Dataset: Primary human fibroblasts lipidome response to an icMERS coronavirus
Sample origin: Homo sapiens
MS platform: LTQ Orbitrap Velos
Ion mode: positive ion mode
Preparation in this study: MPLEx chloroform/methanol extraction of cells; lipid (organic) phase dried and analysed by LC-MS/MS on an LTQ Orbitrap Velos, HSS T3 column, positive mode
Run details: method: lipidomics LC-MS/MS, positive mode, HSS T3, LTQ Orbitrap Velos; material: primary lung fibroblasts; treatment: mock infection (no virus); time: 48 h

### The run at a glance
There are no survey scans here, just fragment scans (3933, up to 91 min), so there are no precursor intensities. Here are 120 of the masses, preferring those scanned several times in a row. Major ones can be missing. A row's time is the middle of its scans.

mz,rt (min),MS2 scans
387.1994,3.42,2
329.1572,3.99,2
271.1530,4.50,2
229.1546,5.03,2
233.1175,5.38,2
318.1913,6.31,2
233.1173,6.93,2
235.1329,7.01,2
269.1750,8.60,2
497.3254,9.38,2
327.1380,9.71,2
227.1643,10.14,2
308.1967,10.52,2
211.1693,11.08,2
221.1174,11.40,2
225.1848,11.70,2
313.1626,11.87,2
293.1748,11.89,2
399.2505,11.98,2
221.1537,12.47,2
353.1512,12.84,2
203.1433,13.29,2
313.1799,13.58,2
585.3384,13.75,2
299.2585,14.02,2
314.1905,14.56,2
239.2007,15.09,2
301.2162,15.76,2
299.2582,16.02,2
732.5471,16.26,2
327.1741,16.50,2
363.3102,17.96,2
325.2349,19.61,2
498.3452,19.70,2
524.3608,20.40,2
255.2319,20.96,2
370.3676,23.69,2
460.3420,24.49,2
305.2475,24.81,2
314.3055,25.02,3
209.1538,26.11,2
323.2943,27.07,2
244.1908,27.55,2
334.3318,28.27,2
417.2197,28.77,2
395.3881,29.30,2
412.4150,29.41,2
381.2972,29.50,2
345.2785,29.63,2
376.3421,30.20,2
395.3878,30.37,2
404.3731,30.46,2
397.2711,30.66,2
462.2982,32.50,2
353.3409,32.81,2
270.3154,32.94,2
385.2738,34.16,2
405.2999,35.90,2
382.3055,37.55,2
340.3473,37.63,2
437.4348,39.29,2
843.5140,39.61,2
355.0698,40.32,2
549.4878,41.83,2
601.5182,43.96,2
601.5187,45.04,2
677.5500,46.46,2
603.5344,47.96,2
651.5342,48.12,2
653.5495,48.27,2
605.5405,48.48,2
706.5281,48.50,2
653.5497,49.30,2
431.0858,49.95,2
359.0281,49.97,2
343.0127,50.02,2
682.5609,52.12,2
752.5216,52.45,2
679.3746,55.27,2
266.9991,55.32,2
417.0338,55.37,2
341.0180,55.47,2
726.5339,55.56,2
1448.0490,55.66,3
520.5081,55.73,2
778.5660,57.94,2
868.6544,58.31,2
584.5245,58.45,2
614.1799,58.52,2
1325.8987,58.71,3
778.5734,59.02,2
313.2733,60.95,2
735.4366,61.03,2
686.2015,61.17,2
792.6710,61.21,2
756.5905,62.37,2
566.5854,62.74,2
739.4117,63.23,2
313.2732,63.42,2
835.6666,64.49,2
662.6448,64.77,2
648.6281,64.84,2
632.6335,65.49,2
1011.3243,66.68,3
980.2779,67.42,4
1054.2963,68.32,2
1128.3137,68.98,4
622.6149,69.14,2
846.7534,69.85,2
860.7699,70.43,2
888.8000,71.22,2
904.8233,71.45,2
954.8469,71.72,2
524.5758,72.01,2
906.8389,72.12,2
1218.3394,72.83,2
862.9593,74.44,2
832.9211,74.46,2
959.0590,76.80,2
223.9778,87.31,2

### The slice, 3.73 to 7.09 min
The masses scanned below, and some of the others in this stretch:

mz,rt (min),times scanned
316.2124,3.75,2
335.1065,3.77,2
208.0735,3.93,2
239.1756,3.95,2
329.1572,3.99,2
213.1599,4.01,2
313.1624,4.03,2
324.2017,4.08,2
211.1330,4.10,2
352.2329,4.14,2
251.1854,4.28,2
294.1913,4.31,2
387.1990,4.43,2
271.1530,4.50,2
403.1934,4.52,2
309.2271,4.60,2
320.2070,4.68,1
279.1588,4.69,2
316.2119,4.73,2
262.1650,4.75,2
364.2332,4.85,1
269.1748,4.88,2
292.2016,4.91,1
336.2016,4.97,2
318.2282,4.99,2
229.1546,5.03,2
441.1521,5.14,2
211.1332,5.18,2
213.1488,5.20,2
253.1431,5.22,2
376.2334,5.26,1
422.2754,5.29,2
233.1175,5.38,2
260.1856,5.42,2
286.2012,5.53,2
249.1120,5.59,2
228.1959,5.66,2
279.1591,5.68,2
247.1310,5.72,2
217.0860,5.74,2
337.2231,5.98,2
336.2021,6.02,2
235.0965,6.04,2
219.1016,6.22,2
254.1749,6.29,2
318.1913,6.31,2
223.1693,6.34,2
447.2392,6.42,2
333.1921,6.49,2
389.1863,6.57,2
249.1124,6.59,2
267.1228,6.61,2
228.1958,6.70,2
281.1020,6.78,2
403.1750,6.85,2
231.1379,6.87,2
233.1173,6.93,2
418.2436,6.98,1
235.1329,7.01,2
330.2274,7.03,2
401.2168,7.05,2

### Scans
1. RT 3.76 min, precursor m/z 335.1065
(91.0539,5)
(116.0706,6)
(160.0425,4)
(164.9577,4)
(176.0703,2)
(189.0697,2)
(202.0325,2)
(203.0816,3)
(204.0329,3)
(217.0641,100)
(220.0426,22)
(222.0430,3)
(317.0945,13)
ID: [M+H]+, C16H18N2O4S, CC1(C)SC2C(N=C(O)Cc3ccccc3)C(=O)N2C1C(=O)O, Penicillin G [level 2].
Fragment ions:
- 317.0945 C16H17N2O3S+ (loss of H2O)
- 220.0426 C11H10NO2S+ (loss of C5H9NO2)
- 217.0641 C8H13N2O3S+ (loss of C8H6O)
- 203.0816 C11H11N2O2+ (loss of C5H8O2S)
- 176.0703 C10H10NO2+ (loss of C6H9NO2S)
- 160.0425 C6H10NO2S+ (loss of C10H9NO2)
- 116.0706 C5H10NO2+
- 91.0539 C7H7+ benzyl/tropylium

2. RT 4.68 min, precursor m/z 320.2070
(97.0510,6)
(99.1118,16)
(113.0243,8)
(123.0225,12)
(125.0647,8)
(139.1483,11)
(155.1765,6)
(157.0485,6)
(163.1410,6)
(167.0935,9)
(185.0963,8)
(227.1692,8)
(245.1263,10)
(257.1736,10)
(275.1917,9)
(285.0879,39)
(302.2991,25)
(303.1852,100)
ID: Tentative composition C15H30NO6+. This ion alone may not settle the call.

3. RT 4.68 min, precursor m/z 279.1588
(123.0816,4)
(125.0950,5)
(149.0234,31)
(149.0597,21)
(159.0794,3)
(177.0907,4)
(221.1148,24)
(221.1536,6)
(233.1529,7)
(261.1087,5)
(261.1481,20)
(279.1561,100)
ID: The ion is C16H23O4+. Confidence 0.99.
Fragment ions:
- 279.1561 C16H23O4+ (precursor)
- 261.1481 C16H21O3+ (loss of H2O)
- 233.1529 C15H21O2+ (loss of CH2O2)
- 221.1536 C14H21O2+ (loss of C2H2O2)
- 177.0907 C11H13O2+ (loss of C5H10O2)
- 159.0794 C11H11O+ (loss of C5H12O3)
- 149.0597 C9H9O2+ (loss of C7H14O2)
- 149.0234 C8H5O3+ (loss of C8H18O)
- 125.0950 C8H13O+ (loss of C8H10O3)

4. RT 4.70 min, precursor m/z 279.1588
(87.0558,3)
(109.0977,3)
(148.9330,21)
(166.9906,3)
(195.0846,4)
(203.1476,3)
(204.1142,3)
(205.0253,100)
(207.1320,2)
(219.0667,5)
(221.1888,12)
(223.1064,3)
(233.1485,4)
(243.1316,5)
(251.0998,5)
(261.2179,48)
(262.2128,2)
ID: The ion is C16H23O4+. This scan alone may not settle the call. Much of the strong signal is not assigned to this ion.

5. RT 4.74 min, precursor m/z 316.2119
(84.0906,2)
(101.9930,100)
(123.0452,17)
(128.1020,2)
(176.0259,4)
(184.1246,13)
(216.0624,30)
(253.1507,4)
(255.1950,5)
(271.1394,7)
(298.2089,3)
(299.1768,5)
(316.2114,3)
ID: The ion is C16H30NO5+. This scan alone may not settle the call. Much of the strong signal is not assigned to this ion.

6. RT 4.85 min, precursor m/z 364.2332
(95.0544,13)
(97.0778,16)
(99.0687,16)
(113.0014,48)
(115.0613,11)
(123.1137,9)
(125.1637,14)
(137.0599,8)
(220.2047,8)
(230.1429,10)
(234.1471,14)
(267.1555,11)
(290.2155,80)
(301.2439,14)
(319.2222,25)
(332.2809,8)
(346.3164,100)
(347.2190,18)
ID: By mass alone: 137.0599 C8H9O2+.

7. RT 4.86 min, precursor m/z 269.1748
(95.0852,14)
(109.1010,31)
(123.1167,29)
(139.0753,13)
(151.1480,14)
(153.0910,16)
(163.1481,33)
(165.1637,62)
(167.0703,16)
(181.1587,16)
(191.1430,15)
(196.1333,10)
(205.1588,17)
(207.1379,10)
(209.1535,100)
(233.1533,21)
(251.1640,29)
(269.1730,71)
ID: The ion is C15H25O4+. Confidence 0.99.
Fragment ions:
- 269.1730 C15H25O4+ (precursor)
- 251.1640 C15H23O3+ (loss of H2O)
- 233.1533 C15H21O2+ (loss of 2 H2O)
- 209.1535 C13H21O2+ (loss of C2H4O2)
- 207.1379 C13H19O2+ (loss of C2H6O2)
- 205.1588 C14H21O+ (loss of CH2O2 + H2O)
- 191.1430 C13H19O+ (loss of C2H6O3)
- 181.1587 C12H21O+ (loss of C3H4O3)
- 167.0703 C9H11O3+ (loss of C6H14O)
- 165.1637 C12H21+ (loss of C3H4O4)
- 163.1481 C12H19+ (loss of C3H6O4)
- 153.0910 C9H13O2+ (loss of C6H12O2)
- 151.1480 C11H19+ (loss of C4H6O4)
- 139.0753 C8H11O2+ (loss of C7H14O2)
- 123.1167 C9H15+ (loss of C6H10O4)
- 109.1010 C8H13+ (loss of C7H12O4)
- 95.0852 C7H11+ (loss of C8H14O4)

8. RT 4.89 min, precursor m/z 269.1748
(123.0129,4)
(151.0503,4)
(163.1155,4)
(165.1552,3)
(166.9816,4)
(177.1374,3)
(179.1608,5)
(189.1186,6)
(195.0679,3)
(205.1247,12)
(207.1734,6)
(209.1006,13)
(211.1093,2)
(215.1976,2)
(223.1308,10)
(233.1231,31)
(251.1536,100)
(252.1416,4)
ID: The ion is C15H25O4+. This scan alone may not settle the call. Much of the strong signal is not assigned to this ion.

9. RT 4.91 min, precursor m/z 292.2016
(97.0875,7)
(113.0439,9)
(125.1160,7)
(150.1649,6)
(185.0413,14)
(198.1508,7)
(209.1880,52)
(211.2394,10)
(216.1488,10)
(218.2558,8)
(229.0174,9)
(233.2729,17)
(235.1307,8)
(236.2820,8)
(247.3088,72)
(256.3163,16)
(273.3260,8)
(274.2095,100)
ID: Tentative composition C16H26N3O2+. This scan alone may not settle the call. Much of the strong signal is not assigned to this ion.

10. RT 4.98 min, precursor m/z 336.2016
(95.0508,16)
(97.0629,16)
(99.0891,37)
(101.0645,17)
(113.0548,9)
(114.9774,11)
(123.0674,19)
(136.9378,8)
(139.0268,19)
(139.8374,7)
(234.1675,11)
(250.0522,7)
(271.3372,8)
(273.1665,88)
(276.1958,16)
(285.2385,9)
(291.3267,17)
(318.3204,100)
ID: Tentative composition C15H30NO7+. This spectrum alone may not be enough to confirm it. Much of the strong signal is not assigned to this ion.

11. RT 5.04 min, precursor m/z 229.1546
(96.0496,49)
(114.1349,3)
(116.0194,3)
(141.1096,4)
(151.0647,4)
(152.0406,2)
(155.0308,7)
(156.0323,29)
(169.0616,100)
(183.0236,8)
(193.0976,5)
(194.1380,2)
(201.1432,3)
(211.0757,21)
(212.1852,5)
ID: Tentative composition C11H21N2O3+. This scan alone may not settle the call. Much of the strong signal is not assigned to this ion.

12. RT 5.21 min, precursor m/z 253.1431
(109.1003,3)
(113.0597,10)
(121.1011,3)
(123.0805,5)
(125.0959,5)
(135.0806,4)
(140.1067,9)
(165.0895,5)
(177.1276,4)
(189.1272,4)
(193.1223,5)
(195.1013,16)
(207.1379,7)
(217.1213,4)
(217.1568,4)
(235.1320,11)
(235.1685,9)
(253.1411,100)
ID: Losses from the precursor: H2O to 235.1320, CH2O2 to 207.1379, C2H4O2 to 193.1223, CH2O2 + H2O to 189.1272. By mass alone: 135.0806 C9H11O+, 125.0959 C8H13O+, 123.0805 C8H11O+, 121.1011 C9H13+, 113.0597 C6H9O2+.

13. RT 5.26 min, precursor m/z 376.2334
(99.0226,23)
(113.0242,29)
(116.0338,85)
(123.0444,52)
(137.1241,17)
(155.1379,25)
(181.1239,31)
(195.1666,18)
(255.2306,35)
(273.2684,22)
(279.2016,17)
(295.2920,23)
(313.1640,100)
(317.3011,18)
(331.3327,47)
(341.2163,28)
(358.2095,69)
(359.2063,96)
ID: Losses from the precursor: NH3 to 359.2063. By mass alone: 123.0444 C7H7O2+, 116.0338 C4H6NO3+. Candidate ion formulas, none certain: C18H34NO7+ 0.49.

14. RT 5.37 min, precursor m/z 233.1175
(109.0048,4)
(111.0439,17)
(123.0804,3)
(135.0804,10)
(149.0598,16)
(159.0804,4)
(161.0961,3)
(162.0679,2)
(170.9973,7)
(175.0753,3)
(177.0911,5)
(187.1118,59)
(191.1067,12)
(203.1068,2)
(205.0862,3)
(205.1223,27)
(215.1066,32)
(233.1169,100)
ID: C14H17O3+; most likely C14H16O3 as [M+H]+. No structure assigned. Confidence 0.70.
Fragment ions:
- 233.1169 C14H17O3+ (precursor)
- 215.1066 C14H15O2+ (loss of H2O)
- 205.1223 C13H17O2+ (loss of CO)
- 205.0862 C12H13O3+ (loss of C2H4)
- 191.1067 C12H15O2+ (loss of C2H2O)
- 187.1118 C13H15O+ (loss of CH2O2)
- 177.0911 C11H13O2+ (loss of C3H4O)
- 175.0753 C11H11O2+ (loss of C3H6O)
- 161.0961 C11H13O+ (loss of C3H4O2)
- 159.0804 C11H11O+ (loss of C3H6O2)
- 149.0598 C9H9O2+ (loss of C5H8O)
- 135.0804 C9H11O+ (loss of C5H6O2)
- 123.0804 C8H11O+ (loss of C6H6O2)
- 111.0439 C6H7O2+ (loss of C8H10O)

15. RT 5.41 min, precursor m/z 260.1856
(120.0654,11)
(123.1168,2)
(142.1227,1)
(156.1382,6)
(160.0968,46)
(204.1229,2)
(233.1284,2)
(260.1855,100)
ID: The ion is C13H26NO4+. Confidence 1.00.
Fragment ions:
- 260.1855 C13H26NO4+ (precursor)
- 204.1229 C9H18NO4+ (loss of C4H8)
- 160.0968 C7H14NO3+ (loss of C6H12O)
- 156.1382 C9H18NO+ (loss of C4H8O3)
- 120.0654 C4H10NO3+ (loss of C9H16O)

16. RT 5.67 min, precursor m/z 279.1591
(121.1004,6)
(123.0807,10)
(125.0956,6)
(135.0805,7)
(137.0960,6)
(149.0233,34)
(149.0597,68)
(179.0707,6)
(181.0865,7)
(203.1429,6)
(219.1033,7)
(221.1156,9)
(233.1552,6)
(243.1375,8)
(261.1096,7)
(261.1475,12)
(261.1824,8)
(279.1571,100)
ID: The ion is C16H23O4+. Confidence 0.99.
Fragment ions:
- 279.1571 C16H23O4+ (precursor)
- 261.1475 C16H21O3+ (loss of H2O)
- 243.1375 C16H19O2+ (loss of 2 H2O)
- 203.1429 C14H19O+ (loss of C2H4O3)
- 181.0865 C10H13O3+ (loss of C6H10O)
- 179.0707 C10H11O3+ (loss of C6H12O)
- 149.0597 C9H9O2+ (loss of C7H14O2)
- 149.0233 C8H5O3+ (loss of C8H18O)
- 137.0960 C9H13O+ (loss of C7H10O3)
- 135.0805 C9H11O+ (loss of C7H12O3)
- 125.0956 C8H13O+ (loss of C8H10O3)
- 123.0807 C8H11O+ (loss of C8H12O3)
- 121.1004 C9H13+ (loss of C7H10O4)

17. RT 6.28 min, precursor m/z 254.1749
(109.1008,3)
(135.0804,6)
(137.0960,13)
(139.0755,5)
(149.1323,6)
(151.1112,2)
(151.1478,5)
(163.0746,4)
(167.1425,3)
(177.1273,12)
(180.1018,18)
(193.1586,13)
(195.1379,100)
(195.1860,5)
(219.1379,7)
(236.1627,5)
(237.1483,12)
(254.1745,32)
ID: The ion is C14H24NO3+. Confidence 0.99.
Fragment ions:
- 254.1745 C14H24NO3+ (precursor)
- 237.1483 C14H21O3+ (loss of NH3)
- 219.1379 C14H19O2+ (loss of H2O + NH3)
- 195.1379 C12H19O2+ (loss of C2H5NO)
- 193.1586 C13H21O+ (loss of CH3NO2)
- 180.1018 C10H14NO2+ (loss of C4H10O)
- 177.1273 C12H17O+ (loss of C2H7NO2)
- 151.1478 C11H19+ (loss of C3H5NO3)
- 149.1323 C11H17+ (loss of C3H7NO3)
- 139.0755 C8H11O2+ (loss of C6H13NO)
- 137.0960 C9H13O+ (loss of C5H11NO2)
- 135.0804 C9H11O+ (loss of C5H13NO2)

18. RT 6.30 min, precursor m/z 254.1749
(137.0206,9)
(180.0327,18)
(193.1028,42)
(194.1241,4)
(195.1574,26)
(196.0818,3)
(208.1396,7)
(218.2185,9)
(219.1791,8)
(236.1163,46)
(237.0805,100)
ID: The ion is C14H24NO3+. This scan alone may not settle the call. Much of the strong signal is not assigned to this ion.

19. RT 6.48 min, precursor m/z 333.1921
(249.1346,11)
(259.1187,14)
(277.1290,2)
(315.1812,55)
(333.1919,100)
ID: C17H25N4O3+; most likely C17H24N4O3 as [M+H]+. No structure assigned. Confidence 0.99.
Ranked candidates for C17H24N4O3 [M+H]+:
- CN(C)c1cc2c(cc1NC(=O)C(C)(C)C)n(C)c(=O)c(=O)n2C 0.13
- CC(C)c1cnc2c(c1NC(=O)C(C)(C)C)c(=O)n(C)c(=O)n2C 0.07
- CCCc1cnc2c(c1NC(=O)C(C)(C)C)c(=O)n(C)c(=O)n2C 0.05
- not listed 0.75
Fragment ions:
- 333.1919 C17H25N4O3+ (precursor)
- 315.1812 C17H23N4O2+ (loss of H2O)
- 277.1290 C13H17N4O3+ (loss of C4H8)
- 259.1187 C13H15N4O2+ (loss of C4H10O)
- 249.1346 C12H17N4O2+ (loss of C5H8O)

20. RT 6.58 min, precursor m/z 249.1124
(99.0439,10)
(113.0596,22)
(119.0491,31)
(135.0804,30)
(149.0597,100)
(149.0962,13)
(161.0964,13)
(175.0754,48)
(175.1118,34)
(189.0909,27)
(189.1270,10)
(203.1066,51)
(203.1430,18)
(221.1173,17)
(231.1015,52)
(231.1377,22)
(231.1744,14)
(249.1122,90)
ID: The ion is C14H17O4+. Confidence 1.00.
Fragment ions:
- 249.1122 C14H17O4+ (precursor)
- 231.1015 C14H15O3+ (loss of H2O)
- 221.1173 C13H17O3+ (loss of CO)
- 203.1066 C13H15O2+ (loss of CH2O2)
- 189.0909 C12H13O2+ (loss of C2H4O2)
- 175.1118 C12H15O+ (loss of C2H2O3)
- 175.0754 C11H11O2+ (loss of C3H6O2)
- 161.0964 C11H13O+ (loss of C3H4O3)
- 149.0962 C10H13O+ (loss of C4H4O3)
- 149.0597 C9H9O2+ (loss of C5H8O2)
- 135.0804 C9H11O+ (loss of C5H6O3)
- 119.0491 C8H7O+ (loss of C6H10O3)
- 113.0596 C6H9O2+ (loss of C8H8O2)
- 99.0439 C5H7O2+ (loss of C9H10O2)

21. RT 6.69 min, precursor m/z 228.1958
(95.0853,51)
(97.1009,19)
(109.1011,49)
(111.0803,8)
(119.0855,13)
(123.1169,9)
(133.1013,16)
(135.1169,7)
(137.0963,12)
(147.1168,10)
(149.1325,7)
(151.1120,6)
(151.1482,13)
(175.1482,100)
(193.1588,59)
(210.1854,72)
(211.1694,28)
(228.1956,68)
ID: The ion is C13H26NO2+. Confidence 1.00. Likely class: Fatty Acyls.
Fragment ions:
- 228.1956 C13H26NO2+ (precursor)
- 211.1694 C13H23O2+ (loss of NH3)
- 210.1854 C13H24NO+ (loss of H2O)
- 193.1588 C13H21O+ (loss of H2O + NH3)
- 175.1482 C13H19+ (loss of 2 H2O + NH3)
- 151.1482 C11H19+ (loss of C2H7NO2)
- 151.1120 C10H15O+
- 149.1325 C11H17+
- 147.1168 C11H15+
- 135.1169 C10H15+
- 133.1013 C10H13+
- 123.1169 C9H15+ (loss of C4H11NO2)
- 119.0855 C9H11+
- 111.0803 C7H11O+ (loss of C6H15NO)
- 109.1011 C8H13+ (loss of C5H13NO2)
- 97.1009 C7H13+ (loss of C6H13NO2)
- 95.0853 C7H11+ (loss of C6H15NO2)

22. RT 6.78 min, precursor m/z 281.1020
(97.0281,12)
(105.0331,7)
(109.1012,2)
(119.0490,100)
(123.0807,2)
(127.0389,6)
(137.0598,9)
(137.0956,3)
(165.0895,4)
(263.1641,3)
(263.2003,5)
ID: The ion is C14H17O6+. Confidence 0.95.
Fragment ions:
- 137.0598 C8H9O2+ (loss of C6H8O4)
- 127.0389 C6H7O3+ (loss of C8H10O3)
- 119.0490 C8H7O+ (loss of C6H10O5)
- 105.0331 C7H5O+ (loss of C7H12O5)
- 97.0281 C5H5O2+ (loss of C9H12O4)

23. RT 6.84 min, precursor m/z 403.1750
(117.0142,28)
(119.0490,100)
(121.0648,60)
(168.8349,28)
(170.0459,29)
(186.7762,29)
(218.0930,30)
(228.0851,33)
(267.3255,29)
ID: The ion is C22H27O7+. Confidence 0.92.
Fragment ions:
- 218.0930 C13H14O3+•
- 121.0648 C8H9O+
- 119.0490 C8H7O+

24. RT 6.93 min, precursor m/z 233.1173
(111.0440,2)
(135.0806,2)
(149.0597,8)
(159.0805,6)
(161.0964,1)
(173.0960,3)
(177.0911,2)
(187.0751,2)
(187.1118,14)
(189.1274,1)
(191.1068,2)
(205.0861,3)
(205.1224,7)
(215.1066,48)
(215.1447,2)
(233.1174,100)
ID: The ion is C14H17O3+. Confidence 0.99.
Fragment ions:
- 233.1174 C14H17O3+ (precursor)
- 215.1066 C14H15O2+ (loss of H2O)
- 205.1224 C13H17O2+ (loss of CO)
- 205.0861 C12H13O3+ (loss of C2H4)
- 191.1068 C12H15O2+ (loss of C2H2O)
- 187.1118 C13H15O+ (loss of CH2O2)
- 187.0751 C12H11O2+ (loss of C2H6O)
- 173.0960 C12H13O+ (loss of C2H4O2)
- 159.0805 C11H11O+ (loss of C3H6O2)
- 149.0597 C9H9O2+ (loss of C5H8O)

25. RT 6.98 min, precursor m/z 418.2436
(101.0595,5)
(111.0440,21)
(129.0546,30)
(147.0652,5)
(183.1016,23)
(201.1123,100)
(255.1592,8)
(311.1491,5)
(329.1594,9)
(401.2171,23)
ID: Level 3: C20H32O8 | [M+NH4]+ | (AA-BD)2 cylic or isomer | O=C1CCCCC(=O)OCCCCOC(=O)CCCCC(=O)OCCCCO1.
Fragment ions:
- 401.2171 C20H33O8+ (loss of NH3)
- 255.1592 C14H23O4+ (loss of C6H13NO4)
- 201.1123 C10H17O4+
- 183.1016 C10H15O3+
- 147.0652 C6H11O4+
- 129.0546 C6H9O3+
- 111.0440 C6H7O2+
- 101.0595 C5H9O2+

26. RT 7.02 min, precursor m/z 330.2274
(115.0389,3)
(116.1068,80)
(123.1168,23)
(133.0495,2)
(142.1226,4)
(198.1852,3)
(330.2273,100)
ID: C17H32NO5+; most likely C17H31NO5 as [M+H]+. No structure assigned. Confidence 0.96.
Ranked candidates for C17H31NO5 [M+H]+:
- COCCN1C(C)(C)CC(OC(=O)CCCC(=O)O)CC1(C)C (in silico) 0.09
- COCCN1C(C)(C)CC(OC(=O)CCC(=O)OC)CC1(C)C (in silico) 0.06
- not listed 0.85
Fragment ions:
- 330.2273 C17H32NO5+ (precursor)
- 142.1226 C8H16NO+ (loss of C9H16O4)
- 123.1168 C9H15+
- 116.1068 C6H14NO+
- 115.0389 C5H7O3+

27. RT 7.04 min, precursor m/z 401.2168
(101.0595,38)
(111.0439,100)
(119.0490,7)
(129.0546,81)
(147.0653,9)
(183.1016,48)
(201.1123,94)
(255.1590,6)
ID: Elutes with scan 25, and together they fit one molecule, C20H32O8, as [M+NH4]+ there and [M+H]+ here. The ion is then C20H33O8+.
Fragment ions:
- 255.1590 C14H23O4+ (loss of C6H10O4)
- 201.1123 C10H17O4+
- 183.1016 C10H15O3+
- 147.0653 C6H11O4+
- 129.0546 C6H9O3+
- 119.0490 C8H7O+
- 111.0439 C6H7O2+
- 101.0595 C5H9O2+

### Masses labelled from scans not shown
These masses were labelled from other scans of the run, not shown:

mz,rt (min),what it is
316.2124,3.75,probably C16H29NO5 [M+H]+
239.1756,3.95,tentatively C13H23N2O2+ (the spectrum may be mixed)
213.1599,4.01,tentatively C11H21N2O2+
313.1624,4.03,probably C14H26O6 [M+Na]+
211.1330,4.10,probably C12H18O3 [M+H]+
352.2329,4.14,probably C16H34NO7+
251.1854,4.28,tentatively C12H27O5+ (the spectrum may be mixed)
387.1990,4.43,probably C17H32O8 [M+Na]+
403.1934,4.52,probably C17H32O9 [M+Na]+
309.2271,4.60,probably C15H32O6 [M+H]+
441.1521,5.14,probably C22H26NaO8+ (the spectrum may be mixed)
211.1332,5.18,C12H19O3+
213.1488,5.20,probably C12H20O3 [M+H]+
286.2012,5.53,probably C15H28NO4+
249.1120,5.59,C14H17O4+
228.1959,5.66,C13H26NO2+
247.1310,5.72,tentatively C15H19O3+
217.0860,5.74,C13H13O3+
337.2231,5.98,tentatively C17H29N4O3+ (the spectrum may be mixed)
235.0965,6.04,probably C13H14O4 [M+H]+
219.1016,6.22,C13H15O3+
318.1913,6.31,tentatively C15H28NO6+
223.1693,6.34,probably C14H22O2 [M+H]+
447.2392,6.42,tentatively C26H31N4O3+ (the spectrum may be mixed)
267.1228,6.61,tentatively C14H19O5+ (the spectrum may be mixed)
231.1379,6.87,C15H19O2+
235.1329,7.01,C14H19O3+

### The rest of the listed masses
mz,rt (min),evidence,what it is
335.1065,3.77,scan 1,"putatively Penicillin G, C16H18N2O4S [M+H]+"
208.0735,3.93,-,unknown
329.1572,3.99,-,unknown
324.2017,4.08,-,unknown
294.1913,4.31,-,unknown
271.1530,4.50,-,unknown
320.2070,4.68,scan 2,tentatively C15H30NO6+
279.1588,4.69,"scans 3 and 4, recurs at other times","C16H23O4+ (perhaps background, or a peak's tail)"
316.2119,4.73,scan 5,probably C16H30NO5+ (the spectrum may be mixed)
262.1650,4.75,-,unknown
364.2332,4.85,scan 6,unknown
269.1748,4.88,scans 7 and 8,C15H25O4+
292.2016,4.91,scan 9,tentatively C16H26N3O2+ (the spectrum may be mixed)
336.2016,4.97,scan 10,tentatively C15H30NO7+ (the spectrum may be mixed)
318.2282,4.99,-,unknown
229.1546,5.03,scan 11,tentatively C11H21N2O3+ (the spectrum may be mixed)
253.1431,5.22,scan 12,unknown
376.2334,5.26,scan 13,unknown
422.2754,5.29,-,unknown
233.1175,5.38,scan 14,probably C14H16O3 [M+H]+
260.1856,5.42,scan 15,C13H26NO4+
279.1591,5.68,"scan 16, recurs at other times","C16H23O4+ (perhaps background, or a peak's tail)"
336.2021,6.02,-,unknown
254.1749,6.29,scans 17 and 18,C14H24NO3+
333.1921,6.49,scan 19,probably C17H24N4O3 [M+H]+
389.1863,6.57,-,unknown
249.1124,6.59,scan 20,C14H17O4+
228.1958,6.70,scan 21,C13H26NO2+
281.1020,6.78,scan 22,C14H17O6+
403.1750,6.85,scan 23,C22H27O7+
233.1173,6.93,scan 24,C14H17O3+
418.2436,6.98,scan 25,"tentatively (AA-BD)2 cylic or an isomer, C20H32O8 [M+NH4]+, usually a lab contaminant"
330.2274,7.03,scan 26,probably C17H31NO5 [M+H]+
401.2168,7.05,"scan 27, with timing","probably [M+H]+ of the molecule that gives 418.2436 (tentatively (AA-BD)2 cylic or an isomer), usually a lab contaminant"

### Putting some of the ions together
- At 6.98 min, 2 masses probably come from one molecule, tentatively (AA-BD)2 cylic or an isomer (C20H32O8), usually a lab contaminant: 418.2436 [M+NH4]+ and 401.2168 [M+H]+.